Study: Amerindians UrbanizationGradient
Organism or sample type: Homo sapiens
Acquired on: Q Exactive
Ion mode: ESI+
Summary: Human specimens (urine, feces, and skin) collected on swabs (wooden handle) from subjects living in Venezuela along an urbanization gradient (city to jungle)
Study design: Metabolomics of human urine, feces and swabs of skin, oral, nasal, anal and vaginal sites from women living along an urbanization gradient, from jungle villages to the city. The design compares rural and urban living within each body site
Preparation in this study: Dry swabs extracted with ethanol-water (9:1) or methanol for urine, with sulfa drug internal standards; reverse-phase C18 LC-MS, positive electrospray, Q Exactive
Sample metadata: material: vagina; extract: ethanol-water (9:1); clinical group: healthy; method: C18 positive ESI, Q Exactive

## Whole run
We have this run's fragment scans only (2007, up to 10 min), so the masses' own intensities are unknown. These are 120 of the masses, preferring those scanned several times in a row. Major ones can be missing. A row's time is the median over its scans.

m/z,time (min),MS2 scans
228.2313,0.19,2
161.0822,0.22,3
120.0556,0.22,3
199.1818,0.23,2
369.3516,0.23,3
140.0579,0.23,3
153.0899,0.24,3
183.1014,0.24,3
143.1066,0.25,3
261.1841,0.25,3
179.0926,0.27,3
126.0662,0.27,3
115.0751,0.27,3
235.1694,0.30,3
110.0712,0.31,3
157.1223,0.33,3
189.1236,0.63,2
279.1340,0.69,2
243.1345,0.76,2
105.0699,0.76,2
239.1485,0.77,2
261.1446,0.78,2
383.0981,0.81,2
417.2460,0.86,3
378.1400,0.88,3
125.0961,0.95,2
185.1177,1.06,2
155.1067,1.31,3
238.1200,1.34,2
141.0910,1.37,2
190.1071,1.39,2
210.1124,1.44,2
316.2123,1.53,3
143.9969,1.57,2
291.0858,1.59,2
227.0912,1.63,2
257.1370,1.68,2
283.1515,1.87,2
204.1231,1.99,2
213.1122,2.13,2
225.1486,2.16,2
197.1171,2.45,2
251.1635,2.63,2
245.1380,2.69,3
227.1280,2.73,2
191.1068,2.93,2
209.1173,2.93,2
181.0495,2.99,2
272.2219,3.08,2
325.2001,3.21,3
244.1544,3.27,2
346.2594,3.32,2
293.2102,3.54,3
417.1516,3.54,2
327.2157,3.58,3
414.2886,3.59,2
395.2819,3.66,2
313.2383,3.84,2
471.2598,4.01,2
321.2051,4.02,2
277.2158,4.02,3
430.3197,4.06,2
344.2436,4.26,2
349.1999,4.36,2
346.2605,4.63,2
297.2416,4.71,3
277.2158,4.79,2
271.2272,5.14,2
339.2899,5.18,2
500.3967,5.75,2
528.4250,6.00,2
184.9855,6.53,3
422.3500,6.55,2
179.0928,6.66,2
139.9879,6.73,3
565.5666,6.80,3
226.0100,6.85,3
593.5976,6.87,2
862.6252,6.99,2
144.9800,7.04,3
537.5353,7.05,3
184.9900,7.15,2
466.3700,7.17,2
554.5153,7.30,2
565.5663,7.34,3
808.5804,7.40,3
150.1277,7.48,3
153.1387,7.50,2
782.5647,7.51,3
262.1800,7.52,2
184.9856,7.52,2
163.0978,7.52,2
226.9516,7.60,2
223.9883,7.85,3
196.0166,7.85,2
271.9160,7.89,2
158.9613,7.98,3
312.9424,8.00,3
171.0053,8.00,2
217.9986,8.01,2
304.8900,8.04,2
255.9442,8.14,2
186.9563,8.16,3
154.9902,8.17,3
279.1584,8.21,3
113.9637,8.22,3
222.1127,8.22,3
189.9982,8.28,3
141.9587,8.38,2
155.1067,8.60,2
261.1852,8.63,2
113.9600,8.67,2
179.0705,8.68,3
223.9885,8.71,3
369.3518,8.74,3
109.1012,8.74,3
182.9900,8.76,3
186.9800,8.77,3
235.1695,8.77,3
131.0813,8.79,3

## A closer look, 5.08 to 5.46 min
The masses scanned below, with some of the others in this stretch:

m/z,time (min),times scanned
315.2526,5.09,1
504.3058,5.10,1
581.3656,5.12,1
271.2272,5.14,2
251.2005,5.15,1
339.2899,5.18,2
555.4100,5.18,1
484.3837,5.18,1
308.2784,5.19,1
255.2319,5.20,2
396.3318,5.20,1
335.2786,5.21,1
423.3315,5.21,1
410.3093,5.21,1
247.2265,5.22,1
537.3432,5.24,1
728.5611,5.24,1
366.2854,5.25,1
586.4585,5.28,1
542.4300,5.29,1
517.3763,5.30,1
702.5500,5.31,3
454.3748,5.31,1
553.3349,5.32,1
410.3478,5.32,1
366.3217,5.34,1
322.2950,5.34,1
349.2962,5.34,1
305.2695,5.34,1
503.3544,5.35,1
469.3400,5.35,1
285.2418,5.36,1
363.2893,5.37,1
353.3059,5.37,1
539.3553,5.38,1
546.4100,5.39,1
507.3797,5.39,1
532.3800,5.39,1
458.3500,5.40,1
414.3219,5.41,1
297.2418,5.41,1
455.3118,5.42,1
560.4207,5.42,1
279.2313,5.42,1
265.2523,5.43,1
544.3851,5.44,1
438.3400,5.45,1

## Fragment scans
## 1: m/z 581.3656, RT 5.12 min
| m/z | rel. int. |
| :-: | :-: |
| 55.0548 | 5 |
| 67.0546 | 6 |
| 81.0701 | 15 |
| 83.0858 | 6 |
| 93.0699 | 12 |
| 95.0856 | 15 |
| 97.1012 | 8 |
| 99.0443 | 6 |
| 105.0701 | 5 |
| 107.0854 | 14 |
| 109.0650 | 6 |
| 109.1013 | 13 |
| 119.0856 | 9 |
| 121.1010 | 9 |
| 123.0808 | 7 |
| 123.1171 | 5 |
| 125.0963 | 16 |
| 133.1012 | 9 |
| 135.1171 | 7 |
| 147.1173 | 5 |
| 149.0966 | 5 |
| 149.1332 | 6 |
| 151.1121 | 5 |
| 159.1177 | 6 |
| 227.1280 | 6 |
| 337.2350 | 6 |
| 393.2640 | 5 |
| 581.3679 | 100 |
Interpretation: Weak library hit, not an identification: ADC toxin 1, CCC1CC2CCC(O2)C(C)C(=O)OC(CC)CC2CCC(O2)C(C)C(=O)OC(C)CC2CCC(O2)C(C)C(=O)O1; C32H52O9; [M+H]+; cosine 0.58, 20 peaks. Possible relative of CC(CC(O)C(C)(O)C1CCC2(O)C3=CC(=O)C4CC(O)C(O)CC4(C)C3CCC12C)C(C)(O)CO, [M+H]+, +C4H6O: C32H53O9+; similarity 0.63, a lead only. Tentative formulas, best first: C30H54NaO9+, score 0.23; C32H53O9+, score 0.09. Low-mass fragments fit 159.1177 C12H15+, 151.1121 C10H15O+, 149.1332 C11H17+, 149.0966 C10H13O+, 147.1173 C11H15+, 135.1171 C10H15+, 133.1012 C10H13+, 125.0963 C8H13O+, 123.1171 C9H15+, 123.0808 C8H11O+, 119.0856 C9H11+, 109.1013 C8H13+, 109.0650 C7H9O+, 107.0854 C8H11+, 105.0701 C8H9+, 99.0443 C5H7O2+, 97.1012 C7H13+, 95.0856 C7H11+, 93.0699 C7H9+, 83.0858 C6H11+, 81.0701 C6H9+, 67.0546 C5H7+, 55.0548 C4H7+.

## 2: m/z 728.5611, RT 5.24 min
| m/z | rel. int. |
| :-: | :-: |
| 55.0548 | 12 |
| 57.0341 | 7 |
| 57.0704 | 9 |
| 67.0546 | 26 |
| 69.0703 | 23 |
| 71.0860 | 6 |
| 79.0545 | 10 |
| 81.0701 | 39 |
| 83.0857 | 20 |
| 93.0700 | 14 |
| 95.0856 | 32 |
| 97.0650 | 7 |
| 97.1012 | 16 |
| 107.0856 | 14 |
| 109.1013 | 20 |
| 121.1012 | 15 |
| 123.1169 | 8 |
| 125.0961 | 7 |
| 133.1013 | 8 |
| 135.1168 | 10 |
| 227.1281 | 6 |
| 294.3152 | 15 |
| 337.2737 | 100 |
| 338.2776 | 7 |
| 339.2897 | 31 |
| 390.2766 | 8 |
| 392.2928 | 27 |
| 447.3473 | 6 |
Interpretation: C41H79NO7P+; most likely C41H78NO7P as [M+H]+. No structure assigned. A better scan would help confirm this.
Fragment ions: m/z 447.3473 C28H47O4+ | m/z 392.2928 C20H43NO4P+ | m/z 390.2766 C20H41NO4P+ | m/z 339.2897 C21H39O3+ | m/z 337.2737 C21H37O3+ | m/z 294.3152 C20H40N+ | m/z 227.1281 C12H19O4+ | m/z 135.1168 C10H15+ | m/z 133.1013 C10H13+ | m/z 125.0961 C8H13O+ | m/z 123.1169 C9H15+ | m/z 109.1013 C8H13+ | m/z 107.0856 C8H11+ | m/z 97.1012 C7H13+ | m/z 97.0650 C6H9O+ | m/z 95.0856 C7H11+ | m/z 93.0700 C7H9+ | m/z 83.0857 C6H11+ | m/z 81.0701 C6H9+ | m/z 79.0545 C6H7+ | m/z 71.0860 C5H11+ | m/z 69.0703 C5H9+ | m/z 67.0546 C5H7+ | m/z 57.0704 C4H9+ | m/z 57.0341 C3H5O+ | m/z 55.0548 C4H7+

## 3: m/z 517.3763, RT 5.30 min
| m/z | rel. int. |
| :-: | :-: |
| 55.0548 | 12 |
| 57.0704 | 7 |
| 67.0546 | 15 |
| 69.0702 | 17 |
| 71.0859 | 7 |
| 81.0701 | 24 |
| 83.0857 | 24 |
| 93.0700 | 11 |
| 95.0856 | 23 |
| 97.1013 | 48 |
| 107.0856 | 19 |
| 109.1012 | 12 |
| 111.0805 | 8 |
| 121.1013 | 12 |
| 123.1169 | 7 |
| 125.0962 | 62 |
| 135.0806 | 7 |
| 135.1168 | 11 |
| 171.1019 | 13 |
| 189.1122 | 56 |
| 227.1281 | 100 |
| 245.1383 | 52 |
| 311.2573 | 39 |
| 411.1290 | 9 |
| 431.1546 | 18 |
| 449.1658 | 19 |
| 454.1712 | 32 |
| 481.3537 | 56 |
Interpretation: Best ion formula, uncertain: C28H53O8+.
Fragment ions: m/z 481.3537 C28H49O6+ | m/z 311.2573 C19H35O3+ | m/z 245.1383 C12H21O5+ | m/z 227.1281 C12H19O4+ | m/z 189.1122 C9H17O4+ | m/z 171.1019 C9H15O3+ | m/z 135.1168 C10H15+ | m/z 135.0806 C9H11O+ | m/z 125.0962 C8H13O+ | m/z 123.1169 C9H15+ | m/z 111.0805 C7H11O+ | m/z 109.1012 C8H13+ | m/z 107.0856 C8H11+ | m/z 97.1013 C7H13+ | m/z 95.0856 C7H11+ | m/z 93.0700 C7H9+ | m/z 83.0857 C6H11+ | m/z 81.0701 C6H9+ | m/z 71.0859 C5H11+ | m/z 69.0702 C5H9+ | m/z 67.0546 C5H7+ | m/z 57.0704 C4H9+ | m/z 55.0548 C4H7+

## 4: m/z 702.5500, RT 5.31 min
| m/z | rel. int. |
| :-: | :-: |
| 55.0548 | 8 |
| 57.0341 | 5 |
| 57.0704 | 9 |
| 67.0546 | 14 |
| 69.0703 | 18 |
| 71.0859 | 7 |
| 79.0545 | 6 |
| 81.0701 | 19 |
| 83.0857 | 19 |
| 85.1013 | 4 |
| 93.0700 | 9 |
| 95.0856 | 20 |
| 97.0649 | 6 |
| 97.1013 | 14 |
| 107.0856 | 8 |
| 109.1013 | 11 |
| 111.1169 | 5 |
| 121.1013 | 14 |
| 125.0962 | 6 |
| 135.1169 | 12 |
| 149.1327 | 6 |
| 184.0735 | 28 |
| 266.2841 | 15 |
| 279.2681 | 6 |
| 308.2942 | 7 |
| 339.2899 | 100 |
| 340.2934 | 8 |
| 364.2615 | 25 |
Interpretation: Tentative formulas, best first: C39H76NO9+, score 0.79. If right, neutral C39H75NO9, [M+H]+. Assuming C39H76NO9+: fragments: 339.2899 C21H39O3+, 308.2942 C20H38NO+, 279.2681 C19H35O+, 266.2841 C18H36N+, 149.1327 C11H17+, 135.1169 C10H15+, 125.0962 C8H13O+, 111.1169 C8H15+, 109.1013 C8H13+, 107.0856 C8H11+, 97.1013 C7H13+, 97.0649 C6H9O+, 95.0856 C7H11+, 93.0700 C7H9+, 85.1013 C6H13+, 83.0857 C6H11+, 81.0701 C6H9+, 79.0545 C6H7+, 71.0859 C5H11+, 69.0703 C5H9+, 67.0546 C5H7+, 57.0704 C4H9+, 57.0341 C3H5O+, 55.0548 C4H7+.

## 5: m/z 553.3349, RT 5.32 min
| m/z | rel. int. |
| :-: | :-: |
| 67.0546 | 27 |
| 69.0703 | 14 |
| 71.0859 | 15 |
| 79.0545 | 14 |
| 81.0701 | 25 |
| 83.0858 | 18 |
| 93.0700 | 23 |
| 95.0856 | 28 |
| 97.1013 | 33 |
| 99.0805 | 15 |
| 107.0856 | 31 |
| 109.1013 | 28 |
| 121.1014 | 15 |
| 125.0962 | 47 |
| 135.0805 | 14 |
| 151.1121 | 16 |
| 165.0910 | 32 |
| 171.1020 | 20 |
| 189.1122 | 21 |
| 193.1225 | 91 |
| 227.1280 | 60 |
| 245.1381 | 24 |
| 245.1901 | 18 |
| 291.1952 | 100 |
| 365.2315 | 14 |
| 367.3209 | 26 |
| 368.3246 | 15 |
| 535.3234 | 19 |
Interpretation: Best ion formula, uncertain: C28H50NaO9+.
Fragment ions: m/z 535.3234 C28H48NaO8+ | m/z 367.3209 C23H43O3+ | m/z 291.1952 C18H27O3+ | m/z 245.1901 C17H25O+ | m/z 245.1381 C12H21O5+ | m/z 227.1280 C12H19O4+ | m/z 193.1225 C12H17O2+ | m/z 189.1122 C9H17O4+ | m/z 171.1020 C9H15O3+ | m/z 165.0910 C10H13O2+ | m/z 151.1121 C10H15O+ | m/z 135.0805 C9H11O+ | m/z 125.0962 C8H13O+ | m/z 109.1013 C8H13+ | m/z 107.0856 C8H11+ | m/z 99.0805 C6H11O+ | m/z 97.1013 C7H13+ | m/z 95.0856 C7H11+ | m/z 93.0700 C7H9+ | m/z 83.0858 C6H11+ | m/z 81.0701 C6H9+ | m/z 79.0545 C6H7+ | m/z 71.0859 C5H11+ | m/z 69.0703 C5H9+ | m/z 67.0546 C5H7+

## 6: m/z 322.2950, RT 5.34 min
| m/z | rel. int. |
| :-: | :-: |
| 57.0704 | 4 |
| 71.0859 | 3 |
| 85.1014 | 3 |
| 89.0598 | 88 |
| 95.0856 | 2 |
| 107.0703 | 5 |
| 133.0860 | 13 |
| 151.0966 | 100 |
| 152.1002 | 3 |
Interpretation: Likely 2-[2-(2-undecoxyethoxy)ethoxy]ethanol, CCCCCCCCCCCOCCOCCOCCO or a close isomer (C17H36O4, [M+NH4]+).
Fragment ions: m/z 151.0966 C6H15O4+ | m/z 107.0703 C4H11O3+ | m/z 57.0704 C4H9+

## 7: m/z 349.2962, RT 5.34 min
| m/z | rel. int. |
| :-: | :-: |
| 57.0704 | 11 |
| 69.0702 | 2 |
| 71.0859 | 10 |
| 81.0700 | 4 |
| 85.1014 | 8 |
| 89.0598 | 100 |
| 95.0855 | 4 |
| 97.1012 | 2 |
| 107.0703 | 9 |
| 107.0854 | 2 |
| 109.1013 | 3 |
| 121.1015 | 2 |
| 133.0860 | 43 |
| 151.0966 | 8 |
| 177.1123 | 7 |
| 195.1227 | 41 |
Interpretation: Tentatively 2-[2-[2-(2-undecoxyethoxy)ethoxy]ethoxy]ethanol, CCCCCCCCCCCOCCOCCOCCOCCO or a related isomer (C19H40O5, [M+H]+).
Fragment ions: m/z 195.1227 C8H19O5+ | m/z 151.0966 C6H15O4+ | m/z 107.0703 C4H11O3+ | m/z 85.1014 C6H13+ | m/z 71.0859 C5H11+ | m/z 57.0704 C4H9+

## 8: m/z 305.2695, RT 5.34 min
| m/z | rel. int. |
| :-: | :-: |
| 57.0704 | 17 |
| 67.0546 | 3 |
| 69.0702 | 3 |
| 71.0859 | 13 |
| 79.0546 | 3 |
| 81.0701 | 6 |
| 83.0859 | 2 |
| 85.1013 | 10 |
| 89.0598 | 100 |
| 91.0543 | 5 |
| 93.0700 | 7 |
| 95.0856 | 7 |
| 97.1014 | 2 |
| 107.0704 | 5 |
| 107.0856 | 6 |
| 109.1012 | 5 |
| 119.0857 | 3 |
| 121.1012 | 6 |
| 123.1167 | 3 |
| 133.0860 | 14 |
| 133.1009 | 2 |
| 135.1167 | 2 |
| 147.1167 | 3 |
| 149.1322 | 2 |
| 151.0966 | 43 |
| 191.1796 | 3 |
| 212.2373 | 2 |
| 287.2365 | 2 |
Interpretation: Comes out with scan 6, and together they fit one molecule, C17H36O4, as [M+NH4]+ there and [M+H]+ here. Tentatively 2-[2-(2-undecoxyethoxy)ethoxy]ethanol, CCCCCCCCCCCOCCOCCOCCO or a related isomer (C17H36O4, [M+H]+).
Fragment ions: m/z 151.0966 C6H15O4+ | m/z 109.1012 C8H13+ | m/z 107.0856 C8H11+ | m/z 107.0704 C4H11O3+ | m/z 95.0856 C7H11+ | m/z 93.0700 C7H9+ | m/z 91.0543 C7H7+ | m/z 85.1013 C6H13+ | m/z 81.0701 C6H9+ | m/z 71.0859 C5H11+ | m/z 57.0704 C4H9+

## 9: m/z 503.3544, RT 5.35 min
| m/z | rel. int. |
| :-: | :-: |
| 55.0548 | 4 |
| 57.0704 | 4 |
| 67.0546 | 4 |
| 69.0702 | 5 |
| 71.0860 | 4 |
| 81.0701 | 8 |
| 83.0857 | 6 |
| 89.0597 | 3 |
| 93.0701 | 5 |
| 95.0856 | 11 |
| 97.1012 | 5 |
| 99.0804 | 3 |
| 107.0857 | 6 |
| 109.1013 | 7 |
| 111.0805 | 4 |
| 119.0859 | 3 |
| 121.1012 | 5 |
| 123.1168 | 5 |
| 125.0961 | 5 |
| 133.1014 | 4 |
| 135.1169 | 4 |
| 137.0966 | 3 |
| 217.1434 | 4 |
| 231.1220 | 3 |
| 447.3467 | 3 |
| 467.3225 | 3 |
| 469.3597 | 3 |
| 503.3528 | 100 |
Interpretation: C25H52NaO8+; most likely C25H52O8 as [M+Na]+. No structure assigned. Another ion of the same compound would help confirm this.
Fragment ions: m/z 503.3528 C25H52NaO8+ precursor | m/z 231.1220 C11H19O5+ | m/z 217.1434 C11H21O4+ | m/z 137.0966 C9H13O+ | m/z 135.1169 C10H15+ | m/z 133.1014 C10H13+ | m/z 125.0961 C8H13O+ | m/z 123.1168 C9H15+ | m/z 119.0859 C9H11+ | m/z 111.0805 C7H11O+ | m/z 109.1013 C8H13+ | m/z 107.0857 C8H11+ | m/z 99.0804 C6H11O+ | m/z 97.1012 C7H13+ | m/z 95.0856 C7H11+ | m/z 93.0701 C7H9+ | m/z 89.0597 C4H9O2+ | m/z 83.0857 C6H11+ | m/z 81.0701 C6H9+ | m/z 71.0860 C5H11+ | m/z 69.0702 C5H9+ | m/z 67.0546 C5H7+ | m/z 57.0704 C4H9+ | m/z 55.0548 C4H7+

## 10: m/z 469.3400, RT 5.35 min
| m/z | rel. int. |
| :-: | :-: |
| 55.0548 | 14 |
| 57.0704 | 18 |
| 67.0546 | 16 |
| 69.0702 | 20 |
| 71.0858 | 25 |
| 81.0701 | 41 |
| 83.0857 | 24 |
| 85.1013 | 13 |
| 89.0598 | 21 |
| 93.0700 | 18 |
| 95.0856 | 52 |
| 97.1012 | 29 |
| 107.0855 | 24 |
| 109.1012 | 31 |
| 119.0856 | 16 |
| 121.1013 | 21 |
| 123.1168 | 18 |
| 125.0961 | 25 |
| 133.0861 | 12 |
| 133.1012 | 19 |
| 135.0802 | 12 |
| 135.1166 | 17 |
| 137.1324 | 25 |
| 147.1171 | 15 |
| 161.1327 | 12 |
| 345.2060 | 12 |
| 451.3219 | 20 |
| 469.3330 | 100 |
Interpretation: Low-mass fragments fit 161.1327 C12H17+, 147.1171 C11H15+, 137.1324 C10H17+, 135.1166 C10H15+, 133.1012 C10H13+, 133.0861 C6H13O3+, 123.1168 C9H15+, 119.0856 C9H11+, 109.1012 C8H13+, 107.0855 C8H11+, 97.1012 C7H13+, 95.0856 C7H11+, 93.0700 C7H9+, 89.0598 C4H9O2+, 85.1013 C6H13+, 83.0857 C6H11+, 81.0701 C6H9+, 71.0858 C5H11+, 69.0702 C5H9+, 67.0546 C5H7+, 57.0704 C4H9+, 55.0548 C4H7+.

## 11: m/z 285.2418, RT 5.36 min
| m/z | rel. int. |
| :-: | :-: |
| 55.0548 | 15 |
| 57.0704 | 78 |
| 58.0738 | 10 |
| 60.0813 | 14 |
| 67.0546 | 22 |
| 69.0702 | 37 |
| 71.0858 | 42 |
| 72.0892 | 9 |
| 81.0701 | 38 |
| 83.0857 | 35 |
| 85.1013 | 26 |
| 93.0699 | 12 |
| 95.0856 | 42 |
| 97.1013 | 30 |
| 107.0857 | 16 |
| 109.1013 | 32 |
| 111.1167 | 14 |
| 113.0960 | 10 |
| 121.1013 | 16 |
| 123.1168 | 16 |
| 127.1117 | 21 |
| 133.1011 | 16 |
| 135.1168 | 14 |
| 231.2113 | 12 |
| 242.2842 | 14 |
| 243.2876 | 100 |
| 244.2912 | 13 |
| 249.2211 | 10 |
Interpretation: Composition C17H33O3+; not identified further.
Fragment ions: m/z 249.2211 C17H29O+ | m/z 231.2113 C17H27+ | m/z 135.1168 C10H15+ | m/z 133.1011 C10H13+ | m/z 127.1117 C8H15O+ | m/z 123.1168 C9H15+ | m/z 113.0960 C7H13O+ | m/z 111.1167 C8H15+ | m/z 109.1013 C8H13+ | m/z 107.0857 C8H11+ | m/z 97.1013 C7H13+ | m/z 95.0856 C7H11+ | m/z 93.0699 C7H9+ | m/z 85.1013 C6H13+ | m/z 83.0857 C6H11+ | m/z 81.0701 C6H9+ | m/z 71.0858 C5H11+ | m/z 69.0702 C5H9+ | m/z 67.0546 C5H7+ | m/z 57.0704 C4H9+ | m/z 55.0548 C4H7+

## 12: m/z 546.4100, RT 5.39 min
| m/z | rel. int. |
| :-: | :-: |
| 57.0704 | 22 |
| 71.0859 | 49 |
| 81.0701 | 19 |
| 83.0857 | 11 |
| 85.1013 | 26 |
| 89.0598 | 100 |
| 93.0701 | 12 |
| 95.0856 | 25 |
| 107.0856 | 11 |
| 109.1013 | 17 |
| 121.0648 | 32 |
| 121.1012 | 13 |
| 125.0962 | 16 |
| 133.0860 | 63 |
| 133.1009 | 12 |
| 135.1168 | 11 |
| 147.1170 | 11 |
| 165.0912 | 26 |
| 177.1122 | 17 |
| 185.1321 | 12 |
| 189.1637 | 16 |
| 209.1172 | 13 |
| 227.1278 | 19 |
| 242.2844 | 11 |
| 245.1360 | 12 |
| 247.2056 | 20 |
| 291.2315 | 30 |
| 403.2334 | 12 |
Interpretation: Low-mass fragments fit 147.1170 C11H15+, 135.1168 C10H15+, 133.1009 C10H13+, 109.1013 C8H13+, 107.0856 C8H11+, 95.0856 C7H11+, 93.0701 C7H9+, 89.0598 C4H9O2+, 85.1013 C6H13+, 83.0857 C6H11+, 81.0701 C6H9+, 71.0859 C5H11+, 57.0704 C4H9+.

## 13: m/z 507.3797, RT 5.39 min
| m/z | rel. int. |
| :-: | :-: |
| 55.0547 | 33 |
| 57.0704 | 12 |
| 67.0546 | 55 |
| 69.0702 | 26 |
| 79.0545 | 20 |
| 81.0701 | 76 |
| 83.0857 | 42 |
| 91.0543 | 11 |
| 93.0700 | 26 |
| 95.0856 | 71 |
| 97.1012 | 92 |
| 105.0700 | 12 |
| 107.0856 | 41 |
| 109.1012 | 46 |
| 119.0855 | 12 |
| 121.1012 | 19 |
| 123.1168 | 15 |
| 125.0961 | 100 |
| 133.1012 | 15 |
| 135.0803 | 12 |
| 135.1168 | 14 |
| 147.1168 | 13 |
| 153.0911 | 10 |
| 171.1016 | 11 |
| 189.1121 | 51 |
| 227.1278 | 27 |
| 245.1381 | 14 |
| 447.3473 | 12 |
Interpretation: Tentative formulas, best first: C27H56O6P+, score 0.26. Low-mass fragments fit 147.1168 C11H15+, 135.1168 C10H15+, 133.1012 C10H13+, 123.1168 C9H15+, 119.0855 C9H11+, 109.1012 C8H13+, 107.0856 C8H11+, 105.0700 C8H9+, 97.1012 C7H13+, 95.0856 C7H11+, 93.0700 C7H9+, 91.0543 C7H7+, 83.0857 C6H11+, 81.0701 C6H9+, 79.0545 C6H7+, 69.0702 C5H9+, 67.0546 C5H7+, 57.0704 C4H9+, 55.0547 C4H7+.

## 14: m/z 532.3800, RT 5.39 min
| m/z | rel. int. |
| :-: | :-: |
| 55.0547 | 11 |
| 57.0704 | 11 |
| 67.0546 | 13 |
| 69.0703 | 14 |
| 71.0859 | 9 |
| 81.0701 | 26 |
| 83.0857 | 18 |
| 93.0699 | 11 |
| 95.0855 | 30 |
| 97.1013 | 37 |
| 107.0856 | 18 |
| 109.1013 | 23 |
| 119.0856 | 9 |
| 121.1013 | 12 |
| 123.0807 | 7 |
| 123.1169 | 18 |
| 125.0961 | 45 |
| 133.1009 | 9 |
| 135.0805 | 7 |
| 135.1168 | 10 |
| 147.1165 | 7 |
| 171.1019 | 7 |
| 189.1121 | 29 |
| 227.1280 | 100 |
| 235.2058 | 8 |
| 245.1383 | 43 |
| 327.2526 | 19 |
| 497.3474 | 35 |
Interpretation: Best ion formula, uncertain: C28H54NO8+.
Fragment ions: m/z 497.3474 C28H49O7+ | m/z 327.2526 C19H35O4+ | m/z 245.1383 C12H21O5+ | m/z 235.2058 C16H27O+ | m/z 227.1280 C12H19O4+ | m/z 189.1121 C9H17O4+ | m/z 171.1019 C9H15O3+ | m/z 147.1165 C11H15+ | m/z 135.1168 C10H15+ | m/z 135.0805 C9H11O+ | m/z 133.1009 C10H13+ | m/z 125.0961 C8H13O+ | m/z 123.1169 C9H15+ | m/z 123.0807 C8H11O+ | m/z 119.0856 C9H11+ | m/z 109.1013 C8H13+ | m/z 107.0856 C8H11+ | m/z 97.1013 C7H13+ | m/z 95.0855 C7H11+ | m/z 93.0699 C7H9+ | m/z 83.0857 C6H11+ | m/z 81.0701 C6H9+ | m/z 71.0859 C5H11+ | m/z 69.0703 C5H9+ | m/z 67.0546 C5H7+ | m/z 57.0704 C4H9+ | m/z 55.0547 C4H7+

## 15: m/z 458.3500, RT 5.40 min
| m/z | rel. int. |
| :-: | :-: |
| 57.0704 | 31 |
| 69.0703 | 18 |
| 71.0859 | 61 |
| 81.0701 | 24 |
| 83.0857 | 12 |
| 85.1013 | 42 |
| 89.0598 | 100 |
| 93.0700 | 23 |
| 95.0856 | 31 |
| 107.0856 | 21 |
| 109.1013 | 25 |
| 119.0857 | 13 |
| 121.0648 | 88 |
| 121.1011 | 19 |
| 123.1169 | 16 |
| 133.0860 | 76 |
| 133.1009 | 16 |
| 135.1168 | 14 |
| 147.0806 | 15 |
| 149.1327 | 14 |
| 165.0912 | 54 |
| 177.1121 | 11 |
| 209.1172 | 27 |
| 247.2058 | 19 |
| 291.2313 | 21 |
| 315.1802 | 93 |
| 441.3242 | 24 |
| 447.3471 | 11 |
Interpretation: C25H48NO6+; most likely C25H44O6 as [M+NH4]+. No structure assigned.
Candidates for C25H44O6 [M+NH4]+, with the chance of each: CCCCCCC(C)(C)c1ccc(OCCOCCOCCOCCOCCO)cc1, p=15% | CCCCCCCCCc1ccc(OCCOCCOCCOCCOCCO)cc1, p=12% | not listed, p=73%
Fragment ions: m/z 315.1802 C16H27O6+ | m/z 247.2058 C17H27O+ | m/z 209.1172 C12H17O3+ | m/z 165.0912 C10H13O2+ | m/z 149.1327 C11H17+ | m/z 147.0806 C10H11O+ | m/z 135.1168 C10H15+ | m/z 133.1009 C10H13+ | m/z 123.1169 C9H15+ | m/z 121.0648 C8H9O+ | m/z 119.0857 C9H11+ | m/z 109.1013 C8H13+ | m/z 107.0856 C8H11+ | m/z 95.0856 C7H11+ | m/z 93.0700 C7H9+ | m/z 85.1013 C6H13+ | m/z 83.0857 C6H11+ | m/z 81.0701 C6H9+ | m/z 71.0859 C5H11+ | m/z 69.0703 C5H9+ | m/z 57.0704 C4H9+

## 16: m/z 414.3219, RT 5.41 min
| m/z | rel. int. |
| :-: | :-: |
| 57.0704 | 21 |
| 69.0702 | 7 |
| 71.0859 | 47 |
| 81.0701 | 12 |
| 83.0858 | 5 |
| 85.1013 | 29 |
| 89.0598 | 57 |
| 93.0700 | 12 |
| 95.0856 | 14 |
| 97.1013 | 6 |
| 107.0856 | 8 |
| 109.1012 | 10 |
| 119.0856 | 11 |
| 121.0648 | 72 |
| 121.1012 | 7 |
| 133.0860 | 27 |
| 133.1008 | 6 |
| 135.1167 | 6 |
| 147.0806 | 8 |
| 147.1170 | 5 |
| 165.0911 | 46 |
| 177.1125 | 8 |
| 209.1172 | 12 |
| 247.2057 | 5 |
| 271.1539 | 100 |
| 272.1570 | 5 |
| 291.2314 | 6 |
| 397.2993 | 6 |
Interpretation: Tentatively nonoxynol 4, CCCCCCCCCc1ccc(OCCOCCOCCOCCO)cc1 or a related isomer (C23H40O5, [M+NH4]+).
Fragment ions: m/z 271.1539 C14H23O5+ | m/z 209.1172 C12H17O3+ | m/z 165.0911 C10H13O2+ | m/z 147.1170 C11H15+ | m/z 147.0806 C10H11O+ | m/z 135.1167 C10H15+ | m/z 133.1008 C10H13+ | m/z 121.0648 C8H9O+ | m/z 119.0856 C9H11+ | m/z 109.1012 C8H13+ | m/z 107.0856 C8H11+ | m/z 97.1013 C7H13+ | m/z 95.0856 C7H11+ | m/z 93.0700 C7H9+ | m/z 85.1013 C6H13+ | m/z 83.0858 C6H11+ | m/z 81.0701 C6H9+ | m/z 71.0859 C5H11+ | m/z 69.0702 C5H9+ | m/z 57.0704 C4H9+

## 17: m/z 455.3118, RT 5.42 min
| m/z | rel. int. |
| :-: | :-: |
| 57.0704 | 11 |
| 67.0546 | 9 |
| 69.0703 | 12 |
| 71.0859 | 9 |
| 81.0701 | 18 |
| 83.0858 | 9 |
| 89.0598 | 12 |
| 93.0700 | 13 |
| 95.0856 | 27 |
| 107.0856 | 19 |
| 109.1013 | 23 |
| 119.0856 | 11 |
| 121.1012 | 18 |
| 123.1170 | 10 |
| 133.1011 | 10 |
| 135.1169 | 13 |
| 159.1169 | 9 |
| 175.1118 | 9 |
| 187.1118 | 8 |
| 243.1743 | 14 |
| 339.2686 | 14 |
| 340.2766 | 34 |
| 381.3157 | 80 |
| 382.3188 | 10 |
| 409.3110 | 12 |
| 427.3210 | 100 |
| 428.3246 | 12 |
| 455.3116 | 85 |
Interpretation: Best ion formula, uncertain: C27H44NaO4+. Another ion of the same compound would help confirm this.
Fragment ions: m/z 455.3116 C27H44NaO4+ precursor | m/z 427.3210 C26H44NaO3+ | m/z 381.3157 C27H41O+ | m/z 340.2766 C24H36O+• | m/z 339.2686 C24H35O+ | m/z 243.1743 C17H23O+ | m/z 187.1118 C13H15O+ | m/z 175.1118 C12H15O+ | m/z 159.1169 C12H15+ | m/z 135.1169 C10H15+ | m/z 133.1011 C10H13+ | m/z 123.1170 C9H15+ | m/z 119.0856 C9H11+ | m/z 109.1013 C8H13+ | m/z 107.0856 C8H11+ | m/z 95.0856 C7H11+ | m/z 93.0700 C7H9+ | m/z 83.0858 C6H11+ | m/z 81.0701 C6H9+ | m/z 71.0859 C5H11+ | m/z 69.0703 C5H9+ | m/z 67.0546 C5H7+ | m/z 57.0704 C4H9+

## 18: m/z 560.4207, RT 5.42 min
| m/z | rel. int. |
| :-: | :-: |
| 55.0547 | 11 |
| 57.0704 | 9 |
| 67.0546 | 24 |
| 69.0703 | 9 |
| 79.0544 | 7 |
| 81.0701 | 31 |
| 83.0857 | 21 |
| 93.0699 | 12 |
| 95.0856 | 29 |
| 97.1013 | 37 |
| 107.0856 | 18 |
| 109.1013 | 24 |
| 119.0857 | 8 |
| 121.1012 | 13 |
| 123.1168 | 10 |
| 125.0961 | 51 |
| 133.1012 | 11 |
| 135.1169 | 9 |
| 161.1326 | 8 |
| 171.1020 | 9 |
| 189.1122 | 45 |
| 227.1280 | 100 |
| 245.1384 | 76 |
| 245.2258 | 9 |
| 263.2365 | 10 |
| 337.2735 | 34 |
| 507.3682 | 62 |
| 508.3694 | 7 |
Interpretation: Low-mass fragments fit 171.1020 C9H15O3+, 161.1326 C12H17+, 135.1169 C10H15+, 133.1012 C10H13+, 123.1168 C9H15+, 119.0857 C9H11+, 109.1013 C8H13+, 107.0856 C8H11+, 97.1013 C7H13+, 95.0856 C7H11+, 93.0699 C7H9+, 83.0857 C6H11+, 81.0701 C6H9+, 79.0544 C6H7+, 69.0703 C5H9+, 67.0546 C5H7+, 57.0704 C4H9+, 55.0547 C4H7+.

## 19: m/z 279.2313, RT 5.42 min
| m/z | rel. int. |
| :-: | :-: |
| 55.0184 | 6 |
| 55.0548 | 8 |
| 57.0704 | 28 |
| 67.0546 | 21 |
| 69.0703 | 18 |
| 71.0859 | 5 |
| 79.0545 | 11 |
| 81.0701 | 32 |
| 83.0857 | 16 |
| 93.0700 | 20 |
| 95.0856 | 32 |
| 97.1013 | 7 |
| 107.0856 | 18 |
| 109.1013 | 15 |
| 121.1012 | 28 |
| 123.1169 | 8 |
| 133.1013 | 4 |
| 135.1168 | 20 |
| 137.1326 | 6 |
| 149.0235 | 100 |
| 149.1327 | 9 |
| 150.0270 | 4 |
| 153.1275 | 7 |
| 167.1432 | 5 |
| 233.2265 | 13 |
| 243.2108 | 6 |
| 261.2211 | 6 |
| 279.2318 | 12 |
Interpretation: Composition C18H31O2+; not identified further. Possibly formed in the source.
Fragment ions: m/z 279.2318 C18H31O2+ precursor | m/z 261.2211 C18H29O+ | m/z 243.2108 C18H27+ | m/z 233.2265 C17H29+ | m/z 167.1432 C11H19O+ | m/z 153.1275 C10H17O+ | m/z 149.1327 C11H17+ | m/z 137.1326 C10H17+ | m/z 135.1168 C10H15+ | m/z 123.1169 C9H15+ | m/z 109.1013 C8H13+ | m/z 107.0856 C8H11+ | m/z 97.1013 C7H13+ | m/z 95.0856 C7H11+ | m/z 93.0700 C7H9+ | m/z 83.0857 C6H11+ | m/z 81.0701 C6H9+ | m/z 79.0545 C6H7+ | m/z 71.0859 C5H11+ | m/z 69.0703 C5H9+ | m/z 67.0546 C5H7+ | m/z 57.0704 C4H9+ | m/z 55.0548 C4H7+ | m/z 55.0184 C3H3O+

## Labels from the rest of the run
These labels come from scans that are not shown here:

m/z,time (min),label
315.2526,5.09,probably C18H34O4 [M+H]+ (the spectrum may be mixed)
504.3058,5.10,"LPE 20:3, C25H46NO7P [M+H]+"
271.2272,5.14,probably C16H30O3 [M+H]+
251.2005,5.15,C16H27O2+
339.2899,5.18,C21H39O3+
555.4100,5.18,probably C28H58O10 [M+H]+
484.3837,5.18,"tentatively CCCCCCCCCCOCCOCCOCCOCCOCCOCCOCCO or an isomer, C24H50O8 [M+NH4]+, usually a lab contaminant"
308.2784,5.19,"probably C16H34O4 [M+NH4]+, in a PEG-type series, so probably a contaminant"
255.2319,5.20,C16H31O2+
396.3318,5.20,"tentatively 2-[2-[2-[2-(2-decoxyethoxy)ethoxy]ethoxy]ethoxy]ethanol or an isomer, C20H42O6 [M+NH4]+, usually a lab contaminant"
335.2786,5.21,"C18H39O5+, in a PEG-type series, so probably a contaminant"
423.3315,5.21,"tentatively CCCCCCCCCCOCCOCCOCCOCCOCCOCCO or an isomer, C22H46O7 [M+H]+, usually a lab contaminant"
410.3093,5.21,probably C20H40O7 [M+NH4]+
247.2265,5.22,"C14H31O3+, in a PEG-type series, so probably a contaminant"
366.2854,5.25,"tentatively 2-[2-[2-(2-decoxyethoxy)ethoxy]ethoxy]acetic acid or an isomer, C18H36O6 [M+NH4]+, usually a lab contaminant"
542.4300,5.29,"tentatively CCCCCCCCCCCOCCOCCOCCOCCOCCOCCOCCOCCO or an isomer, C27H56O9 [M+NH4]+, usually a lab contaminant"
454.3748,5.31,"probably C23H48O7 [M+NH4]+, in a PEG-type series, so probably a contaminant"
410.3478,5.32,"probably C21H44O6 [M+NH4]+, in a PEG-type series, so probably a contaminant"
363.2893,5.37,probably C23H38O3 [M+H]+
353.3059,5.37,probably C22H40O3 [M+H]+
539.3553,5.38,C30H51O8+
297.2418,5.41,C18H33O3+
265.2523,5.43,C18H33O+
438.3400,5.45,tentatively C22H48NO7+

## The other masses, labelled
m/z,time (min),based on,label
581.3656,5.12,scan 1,unknown
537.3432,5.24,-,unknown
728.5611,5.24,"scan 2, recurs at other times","probably C41H78NO7P [M+H]+ (perhaps background, or a peak's tail)"
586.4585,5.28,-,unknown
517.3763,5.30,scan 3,tentatively C28H53O8+
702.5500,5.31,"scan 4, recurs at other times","unknown (perhaps background, or a peak's tail)"
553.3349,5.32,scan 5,tentatively C28H50NaO9+
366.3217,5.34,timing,"probably [M+NH4]+ of the molecule that gives 349.2962 (C19H40O5), usually a lab contaminant"
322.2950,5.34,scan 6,"likely 2-[2-(2-undecoxyethoxy)ethoxy]ethanol or an isomer, C17H36O4 [M+NH4]+, usually a lab contaminant"
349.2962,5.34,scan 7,"tentatively 2-[2-[2-(2-undecoxyethoxy)ethoxy]ethoxy]ethanol or an isomer, C19H40O5 [M+H]+, usually a lab contaminant"
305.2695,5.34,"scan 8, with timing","probably [M+H]+ of the molecule that gives 322.2950 (likely 2-[2-(2-undecoxyethoxy)ethoxy]ethanol or an isomer), usually a lab contaminant"
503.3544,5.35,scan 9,probably C25H52O8 [M+Na]+
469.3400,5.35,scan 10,unknown
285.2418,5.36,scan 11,C17H33O3+
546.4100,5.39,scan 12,unknown
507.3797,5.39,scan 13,unknown
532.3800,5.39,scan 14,tentatively C28H54NO8+
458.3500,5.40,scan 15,probably C25H44O6 [M+NH4]+
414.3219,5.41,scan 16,"tentatively nonoxynol 4 or an isomer, C23H40O5 [M+NH4]+, usually a lab contaminant"
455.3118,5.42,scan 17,tentatively C27H44NaO4+
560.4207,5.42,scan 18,unknown
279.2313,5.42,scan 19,C18H31O2+
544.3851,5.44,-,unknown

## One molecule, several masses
- At 5.34 min, 2 masses probably come from one molecule, likely 2-[2-(2-undecoxyethoxy)ethoxy]ethanol or an isomer (C17H36O4), usually a lab contaminant: 322.2950 [M+NH4]+ and 305.2695 [M+H]+.
- At 5.34 min, 2 masses probably come from one molecule, tentatively 2-[2-[2-(2-undecoxyethoxy)ethoxy]ethoxy]ethanol or an isomer (C19H40O5), usually a lab contaminant: 349.2962 [M+H]+ and 366.3217 [M+NH4]+.